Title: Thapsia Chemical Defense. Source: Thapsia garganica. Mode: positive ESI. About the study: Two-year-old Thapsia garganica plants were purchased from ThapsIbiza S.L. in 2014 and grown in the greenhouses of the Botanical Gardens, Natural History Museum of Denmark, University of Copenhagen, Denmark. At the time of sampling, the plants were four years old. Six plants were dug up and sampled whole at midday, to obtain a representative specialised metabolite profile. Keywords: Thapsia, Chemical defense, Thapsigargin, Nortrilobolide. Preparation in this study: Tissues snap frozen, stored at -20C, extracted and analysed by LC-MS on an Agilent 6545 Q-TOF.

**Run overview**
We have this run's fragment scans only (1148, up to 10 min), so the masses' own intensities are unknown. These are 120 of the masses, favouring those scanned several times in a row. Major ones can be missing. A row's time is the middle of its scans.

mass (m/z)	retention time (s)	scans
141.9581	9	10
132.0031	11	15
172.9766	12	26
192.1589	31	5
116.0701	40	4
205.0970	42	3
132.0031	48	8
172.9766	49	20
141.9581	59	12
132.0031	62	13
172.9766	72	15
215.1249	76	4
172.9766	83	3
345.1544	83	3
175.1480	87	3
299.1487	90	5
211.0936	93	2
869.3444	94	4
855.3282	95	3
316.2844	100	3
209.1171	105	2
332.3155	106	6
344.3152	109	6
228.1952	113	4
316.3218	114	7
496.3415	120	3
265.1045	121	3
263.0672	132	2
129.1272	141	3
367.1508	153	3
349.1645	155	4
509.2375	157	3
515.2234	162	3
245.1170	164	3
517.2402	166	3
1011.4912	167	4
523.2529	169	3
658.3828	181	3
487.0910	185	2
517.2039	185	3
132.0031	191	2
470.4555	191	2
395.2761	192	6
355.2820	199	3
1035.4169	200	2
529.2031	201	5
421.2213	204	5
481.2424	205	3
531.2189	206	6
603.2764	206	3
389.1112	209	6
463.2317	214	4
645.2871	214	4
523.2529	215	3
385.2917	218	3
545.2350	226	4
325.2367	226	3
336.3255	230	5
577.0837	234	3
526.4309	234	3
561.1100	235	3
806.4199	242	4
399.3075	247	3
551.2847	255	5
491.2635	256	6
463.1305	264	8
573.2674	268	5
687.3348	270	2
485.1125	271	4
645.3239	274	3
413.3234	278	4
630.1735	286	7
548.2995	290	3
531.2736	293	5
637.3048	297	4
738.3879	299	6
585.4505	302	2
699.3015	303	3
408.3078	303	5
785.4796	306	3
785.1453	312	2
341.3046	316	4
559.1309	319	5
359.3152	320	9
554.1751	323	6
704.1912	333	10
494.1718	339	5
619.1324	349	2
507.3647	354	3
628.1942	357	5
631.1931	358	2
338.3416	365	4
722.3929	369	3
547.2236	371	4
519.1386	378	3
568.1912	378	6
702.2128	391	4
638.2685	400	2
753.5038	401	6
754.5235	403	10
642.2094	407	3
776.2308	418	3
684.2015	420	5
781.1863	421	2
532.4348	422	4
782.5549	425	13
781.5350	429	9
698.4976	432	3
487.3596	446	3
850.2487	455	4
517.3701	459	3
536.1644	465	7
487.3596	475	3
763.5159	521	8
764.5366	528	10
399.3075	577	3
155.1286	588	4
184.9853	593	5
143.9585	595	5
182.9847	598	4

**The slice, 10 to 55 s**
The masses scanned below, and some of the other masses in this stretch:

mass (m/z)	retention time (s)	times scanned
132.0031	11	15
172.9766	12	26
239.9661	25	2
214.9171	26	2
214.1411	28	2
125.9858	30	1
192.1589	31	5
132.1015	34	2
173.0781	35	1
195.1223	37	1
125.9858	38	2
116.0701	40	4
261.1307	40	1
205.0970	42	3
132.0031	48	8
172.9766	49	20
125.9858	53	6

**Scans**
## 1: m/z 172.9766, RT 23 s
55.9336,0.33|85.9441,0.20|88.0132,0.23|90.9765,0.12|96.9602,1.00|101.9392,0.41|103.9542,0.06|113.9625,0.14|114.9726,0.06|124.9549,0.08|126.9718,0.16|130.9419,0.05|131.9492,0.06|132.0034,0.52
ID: Reads as inorganic or metal-containing ion. Estimated probability 0.80.

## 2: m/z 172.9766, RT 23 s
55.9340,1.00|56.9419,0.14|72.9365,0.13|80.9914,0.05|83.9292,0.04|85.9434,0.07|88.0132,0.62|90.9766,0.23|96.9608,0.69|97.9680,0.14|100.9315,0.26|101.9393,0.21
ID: Reads as inorganic or metal-containing ion. Estimated probability 0.80.

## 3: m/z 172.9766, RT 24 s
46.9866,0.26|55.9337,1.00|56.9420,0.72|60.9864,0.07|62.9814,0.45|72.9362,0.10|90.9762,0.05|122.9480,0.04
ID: Reads as inorganic or metal-containing ion. Estimated probability 0.80.

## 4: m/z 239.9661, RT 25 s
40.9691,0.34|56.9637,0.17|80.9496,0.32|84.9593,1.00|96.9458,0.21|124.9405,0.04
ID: Reads as inorganic or metal-containing ion. This scan alone may not settle the call. Estimated probability 0.78.

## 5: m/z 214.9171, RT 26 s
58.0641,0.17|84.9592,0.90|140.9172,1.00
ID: Best ion formula, uncertain: C3H2Cl2N2O3P+. Much of the strong signal is not assigned to this ion.

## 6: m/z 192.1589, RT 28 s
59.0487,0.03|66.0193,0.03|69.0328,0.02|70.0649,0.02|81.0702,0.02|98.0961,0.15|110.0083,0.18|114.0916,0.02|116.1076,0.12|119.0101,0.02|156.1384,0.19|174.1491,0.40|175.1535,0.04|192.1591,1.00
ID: [M+H]+ of C9H21NO3, probably Triisopropanolamine, CC(O)CN(CC(C)O)CC(C)O. Estimated probability 0.84. Likely class: Organonitrogen compounds.
Peaks:
- 192.1591 precursor
- 174.1491 C9H20NO2+ loss of H2O
- 156.1384 C9H18NO+ loss of 2 H2O
- 116.1076 C6H14NO+ loss of C3H8O2
- 114.0916 C6H12NO+
- 98.0961 C6H12N+
- 81.0702 C6H9+
- 70.0649 C4H8N+
- 69.0328 C4H5O+
- 59.0487 C3H7O+
Ranked candidates for C9H21NO3 [M+H]+:
- Triisopropanolamine, CC(O)CN(CC(C)O)CC(C)O: 0.84
- other: 0.16

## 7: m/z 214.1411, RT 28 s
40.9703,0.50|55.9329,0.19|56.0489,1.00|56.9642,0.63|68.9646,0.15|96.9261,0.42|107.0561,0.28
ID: Elutes with scan 6, and the two masses fit one molecule, C9H21NO3, as [M+H]+ there and [M+Na]+ here. That would make the ion C9H21NNaO3+.

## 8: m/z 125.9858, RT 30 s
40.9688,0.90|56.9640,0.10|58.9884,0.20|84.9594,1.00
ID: Reads as inorganic or metal-containing ion. Estimated probability 0.80.

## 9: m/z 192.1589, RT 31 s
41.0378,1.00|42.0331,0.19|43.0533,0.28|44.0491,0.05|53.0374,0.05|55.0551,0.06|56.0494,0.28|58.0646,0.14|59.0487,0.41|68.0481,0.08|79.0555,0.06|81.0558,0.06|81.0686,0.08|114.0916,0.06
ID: Ion C9H22NO3+, likely [M+H]+ of C9H21NO3; structure open. Estimated probability 0.99.
Peaks:
- 114.0916 C6H12NO+
- 81.0686 C6H9+
- 68.0481 C4H6N+
- 59.0487 C3H7O+
- 58.0646 C3H8N+
- 56.0494 C3H6N+
- 55.0551 C4H7+
- 53.0374 C4H5+
- 44.0491 C2H6N+
- 43.0533 C3H7+
- 42.0331 C2H4N+
- 41.0378 C3H5+
Ranked candidates for C9H21NO3 [M+H]+:
- Triisopropanolamine, CC(O)CN(CC(C)O)CC(C)O: 0.21
- other: 0.79

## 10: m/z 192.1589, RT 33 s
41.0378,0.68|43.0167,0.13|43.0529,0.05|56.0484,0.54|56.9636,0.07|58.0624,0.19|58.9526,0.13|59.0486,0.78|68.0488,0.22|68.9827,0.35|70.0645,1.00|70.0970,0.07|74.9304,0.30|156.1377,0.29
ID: Ion C9H22NO3+, likely [M+H]+ of C9H21NO3; structure open. Estimated probability 0.88. Likely class: Organonitrogen compounds.
Peaks:
- 156.1377 C9H18NO+ loss of 2 H2O
- 70.0645 C4H8N+
- 68.0488 C4H6N+
- 59.0486 C3H7O+
- 56.0484 C3H6N+
- 43.0167 C2H3O+
- 41.0378 C3H5+
Ranked candidates for C9H21NO3 [M+H]+:
- Triisopropanolamine, CC(O)CN(CC(C)O)CC(C)O: 0.29
- other: 0.71

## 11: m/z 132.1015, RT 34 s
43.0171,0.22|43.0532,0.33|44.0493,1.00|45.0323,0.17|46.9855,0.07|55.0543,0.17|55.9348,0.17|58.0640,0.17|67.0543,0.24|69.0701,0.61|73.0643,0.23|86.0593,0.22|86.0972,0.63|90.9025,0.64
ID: Ion C6H14NO2+, likely [M+H]+ of C6H13NO2; structure open. Estimated probability 0.99. Likely class: Carboxylic acids and derivatives.
Peaks:
- 86.0972 C5H12N+ loss of CH2O2
- 86.0593 C4H8NO+ loss of C2H6O
- 73.0643 C4H9O+ loss of C2H5NO
- 69.0701 C5H9+ loss of CH5NO2
- 67.0543 C5H7+
- 58.0640 C3H8N+ loss of C3H6O2
- 55.0543 C4H7+ loss of C2H7NO2
- 45.0323 C2H5O+ loss of C4H9NO
- 44.0493 C2H6N+ loss of C4H8O2
- 43.0532 C3H7+ loss of C3H7NO2
- 43.0171 C2H3O+ loss of C4H11NO
Ranked candidates for C6H13NO2 [M+H]+:
- Leucine, CC(C)CC(N)C(=O)O: 0.34
- Norleucine, CCCCC(N)C(=O)O: 0.10
- Isoleucine, CCC(C)C(N)C(=O)O: 0.09
- other: 0.47

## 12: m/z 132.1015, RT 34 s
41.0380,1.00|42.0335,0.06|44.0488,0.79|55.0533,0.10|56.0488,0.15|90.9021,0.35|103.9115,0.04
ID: Ion C6H14NO2+, likely [M+H]+ of C6H13NO2; structure open. Estimated probability 0.81.
Peaks:
- 56.0488 C3H6N+ loss of C3H8O2
- 55.0533 C4H7+ loss of C2H7NO2
- 44.0488 C2H6N+ loss of C4H8O2
- 42.0335 C2H4N+ loss of C4H10O2
- 41.0380 C3H5+ loss of C3H9NO2
Ranked candidates for C6H13NO2 [M+H]+:
- Leucine, CC(C)CC(N)C(=O)O: 0.14
- Norleucine, CCCCC(N)C(=O)O: 0.06
- other: 0.80

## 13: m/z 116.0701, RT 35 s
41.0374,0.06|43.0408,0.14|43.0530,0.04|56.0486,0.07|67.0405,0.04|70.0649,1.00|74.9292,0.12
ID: [M+H]+ of C5H9NO2; best candidate, uncertain: Proline, O=C(O)C1CCCN1. Estimated probability 0.57. Likely class: Carboxylic acids and derivatives.
Peaks:
- 70.0649 C4H8N+ loss of CH2O2
- 56.0486 C3H6N+ loss of C2H4O2
- 43.0530 C3H7+ loss of C2H3NO2
- 41.0374 C3H5+ loss of C2H5NO2
Ranked candidates for C5H9NO2 [M+H]+:
- Proline, O=C(O)C1CCCN1: 0.57
- other: 0.43

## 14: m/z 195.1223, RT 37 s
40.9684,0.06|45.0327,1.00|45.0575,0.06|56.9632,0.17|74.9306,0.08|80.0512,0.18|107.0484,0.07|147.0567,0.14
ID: Best ion formula, uncertain: C8H19O5+. Estimated probability 0.66.
Peaks:
- 107.0484 C7H7O+
- 45.0327 C2H5O+

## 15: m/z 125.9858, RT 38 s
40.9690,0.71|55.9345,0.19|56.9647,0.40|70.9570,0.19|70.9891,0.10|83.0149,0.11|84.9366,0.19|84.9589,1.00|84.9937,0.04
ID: Reads as inorganic or metal-containing ion. Estimated probability 0.80.

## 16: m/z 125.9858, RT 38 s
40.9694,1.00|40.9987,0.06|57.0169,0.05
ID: Reads as inorganic or metal-containing ion. This scan alone may not settle the call. Estimated probability 0.70.

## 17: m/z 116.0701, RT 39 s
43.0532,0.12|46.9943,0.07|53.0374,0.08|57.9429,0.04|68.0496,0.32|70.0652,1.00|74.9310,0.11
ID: [M+H]+ of C5H9NO2, probably Proline, O=C(O)C1CCCN1. Estimated probability 0.77. Likely class: Carboxylic acids and derivatives.
Peaks:
- 70.0652 C4H8N+ pyrrolinium (proline/pyrrolidine immonium)
- 68.0496 C4H6N+ loss of CH4O2
- 53.0374 C4H5+ loss of CH5NO2
- 43.0532 C3H7+ loss of C2H3NO2
Ranked candidates for C5H9NO2 [M+H]+:
- Proline, O=C(O)C1CCCN1: 0.77
- other: 0.23

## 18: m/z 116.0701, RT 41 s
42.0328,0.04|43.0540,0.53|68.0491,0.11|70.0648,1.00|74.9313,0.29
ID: [M+H]+ of C5H9NO2, probably Proline, O=C(O)C1CCCN1. Estimated probability 0.77.
Peaks:
- 70.0648 C4H8N+ pyrrolinium (proline/pyrrolidine immonium)
- 68.0491 C4H6N+ loss of CH4O2
- 43.0540 C3H7+ loss of C2H3NO2
- 42.0328 C2H4N+ loss of C3H6O2
Ranked candidates for C5H9NO2 [M+H]+:
- Proline, O=C(O)C1CCCN1: 0.77
- other: 0.23

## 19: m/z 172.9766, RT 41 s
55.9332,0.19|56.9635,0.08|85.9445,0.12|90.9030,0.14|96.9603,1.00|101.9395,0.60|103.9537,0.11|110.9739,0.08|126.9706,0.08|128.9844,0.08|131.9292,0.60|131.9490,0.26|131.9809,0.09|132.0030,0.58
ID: Reads as inorganic or metal-containing ion. Estimated probability 0.80.

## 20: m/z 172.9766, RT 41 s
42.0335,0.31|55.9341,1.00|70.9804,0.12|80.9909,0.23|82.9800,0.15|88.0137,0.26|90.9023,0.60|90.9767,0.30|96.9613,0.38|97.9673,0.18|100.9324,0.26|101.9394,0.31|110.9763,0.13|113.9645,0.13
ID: Reads as inorganic or metal-containing ion. Estimated probability 0.80.

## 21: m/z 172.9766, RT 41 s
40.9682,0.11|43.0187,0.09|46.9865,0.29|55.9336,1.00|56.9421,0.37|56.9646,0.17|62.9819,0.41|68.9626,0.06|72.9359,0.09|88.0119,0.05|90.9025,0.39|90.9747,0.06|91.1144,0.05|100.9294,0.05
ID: Reads as inorganic or metal-containing ion. Estimated probability 0.80.

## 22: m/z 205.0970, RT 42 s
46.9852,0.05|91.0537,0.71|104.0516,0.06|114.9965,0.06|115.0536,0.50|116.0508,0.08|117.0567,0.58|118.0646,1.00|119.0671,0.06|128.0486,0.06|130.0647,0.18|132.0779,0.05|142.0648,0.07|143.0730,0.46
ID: Ion C11H13N2O2+, likely [M+H]+ of C11H12N2O2; structure open. Estimated probability 0.95.
Peaks:
- 143.0730 C10H9N+•
- 142.0648 C10H8N+ loss of CH5NO2
- 130.0647 C9H8N+ loss of C2H5NO2
- 128.0486 C9H6N+ loss of C2H7NO2
- 118.0646 C8H8N+ loss of C3H5NO2
- 117.0567 C8H7N+•
- 115.0536 C9H7+ loss of C2H6N2O2
- 91.0537 C7H7+

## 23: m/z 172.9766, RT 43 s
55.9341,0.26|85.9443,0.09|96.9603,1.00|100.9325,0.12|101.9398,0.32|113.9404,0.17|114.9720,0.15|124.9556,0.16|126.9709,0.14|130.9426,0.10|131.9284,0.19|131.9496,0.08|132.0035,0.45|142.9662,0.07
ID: Reads as inorganic or metal-containing ion. Estimated probability 0.80.

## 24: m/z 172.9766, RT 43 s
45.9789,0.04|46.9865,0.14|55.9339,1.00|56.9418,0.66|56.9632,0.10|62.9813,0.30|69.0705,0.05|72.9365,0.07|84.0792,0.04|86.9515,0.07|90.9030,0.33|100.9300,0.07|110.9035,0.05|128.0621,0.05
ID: Reads as inorganic or metal-containing ion. Estimated probability 0.80.

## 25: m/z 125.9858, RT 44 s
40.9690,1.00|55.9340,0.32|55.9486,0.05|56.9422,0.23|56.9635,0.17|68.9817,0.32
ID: Reads as inorganic or metal-containing ion. Estimated probability 0.80.

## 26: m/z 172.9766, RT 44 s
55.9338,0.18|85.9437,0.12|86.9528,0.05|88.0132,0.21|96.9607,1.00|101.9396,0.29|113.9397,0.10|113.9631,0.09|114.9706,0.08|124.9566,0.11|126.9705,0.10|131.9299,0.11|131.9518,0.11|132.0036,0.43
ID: Reads as inorganic or metal-containing ion. Estimated probability 0.80.

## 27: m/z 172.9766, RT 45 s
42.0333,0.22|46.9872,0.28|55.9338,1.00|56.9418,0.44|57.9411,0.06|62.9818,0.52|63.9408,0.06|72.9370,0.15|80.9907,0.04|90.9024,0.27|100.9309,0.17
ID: Reads as inorganic or metal-containing ion. Estimated probability 0.80.

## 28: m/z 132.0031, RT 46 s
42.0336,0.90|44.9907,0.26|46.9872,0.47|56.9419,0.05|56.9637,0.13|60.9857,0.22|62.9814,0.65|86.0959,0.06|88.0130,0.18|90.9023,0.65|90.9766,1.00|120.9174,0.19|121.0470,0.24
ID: Reads as inorganic or metal-containing ion. Estimated probability 0.80.

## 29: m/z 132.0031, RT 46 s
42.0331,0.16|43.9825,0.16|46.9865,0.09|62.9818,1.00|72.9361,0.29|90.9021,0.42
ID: Reads as inorganic or metal-containing ion. Estimated probability 0.80.

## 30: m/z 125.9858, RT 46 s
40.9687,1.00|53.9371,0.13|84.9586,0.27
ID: Reads as inorganic or metal-containing ion. This scan alone may not settle the call. Estimated probability 0.76.

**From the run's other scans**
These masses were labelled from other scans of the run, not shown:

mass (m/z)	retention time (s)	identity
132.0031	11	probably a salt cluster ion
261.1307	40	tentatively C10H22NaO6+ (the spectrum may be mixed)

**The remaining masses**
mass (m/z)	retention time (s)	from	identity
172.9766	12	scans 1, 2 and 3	probably an inorganic or metal-containing ion
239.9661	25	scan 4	probably an inorganic or metal-containing ion
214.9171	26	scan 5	tentatively C3H2Cl2N2O3P+ (the spectrum may be mixed)
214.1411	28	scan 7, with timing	probably [M+Na]+ of the molecule that gives 192.1589 (likely Triisopropanolamine), usually a lab contaminant
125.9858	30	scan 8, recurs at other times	probably an inorganic or metal-containing ion (perhaps background, or a peak's tail)
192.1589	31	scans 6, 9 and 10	likely Triisopropanolamine, C9H21NO3 [M+H]+, usually a lab contaminant
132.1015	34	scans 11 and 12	probably C6H13NO2 [M+H]+
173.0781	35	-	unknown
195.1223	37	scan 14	tentatively C8H19O5+
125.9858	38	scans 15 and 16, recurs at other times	probably an inorganic or metal-containing ion (perhaps background, or a peak's tail)
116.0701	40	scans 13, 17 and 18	likely Proline, C5H9NO2 [M+H]+
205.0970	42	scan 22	probably C11H12N2O2 [M+H]+
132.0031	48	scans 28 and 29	probably an inorganic or metal-containing ion
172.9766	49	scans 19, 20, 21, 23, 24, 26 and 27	probably an inorganic or metal-containing ion
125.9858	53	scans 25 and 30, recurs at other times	probably an inorganic or metal-containing ion (perhaps background, or a peak's tail)

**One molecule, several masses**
- At 31 s, 2 masses probably come from one molecule, likely Triisopropanolamine (C9H21NO3), usually a lab contaminant: 192.1589 [M+H]+ and 214.1411 [M+Na]+.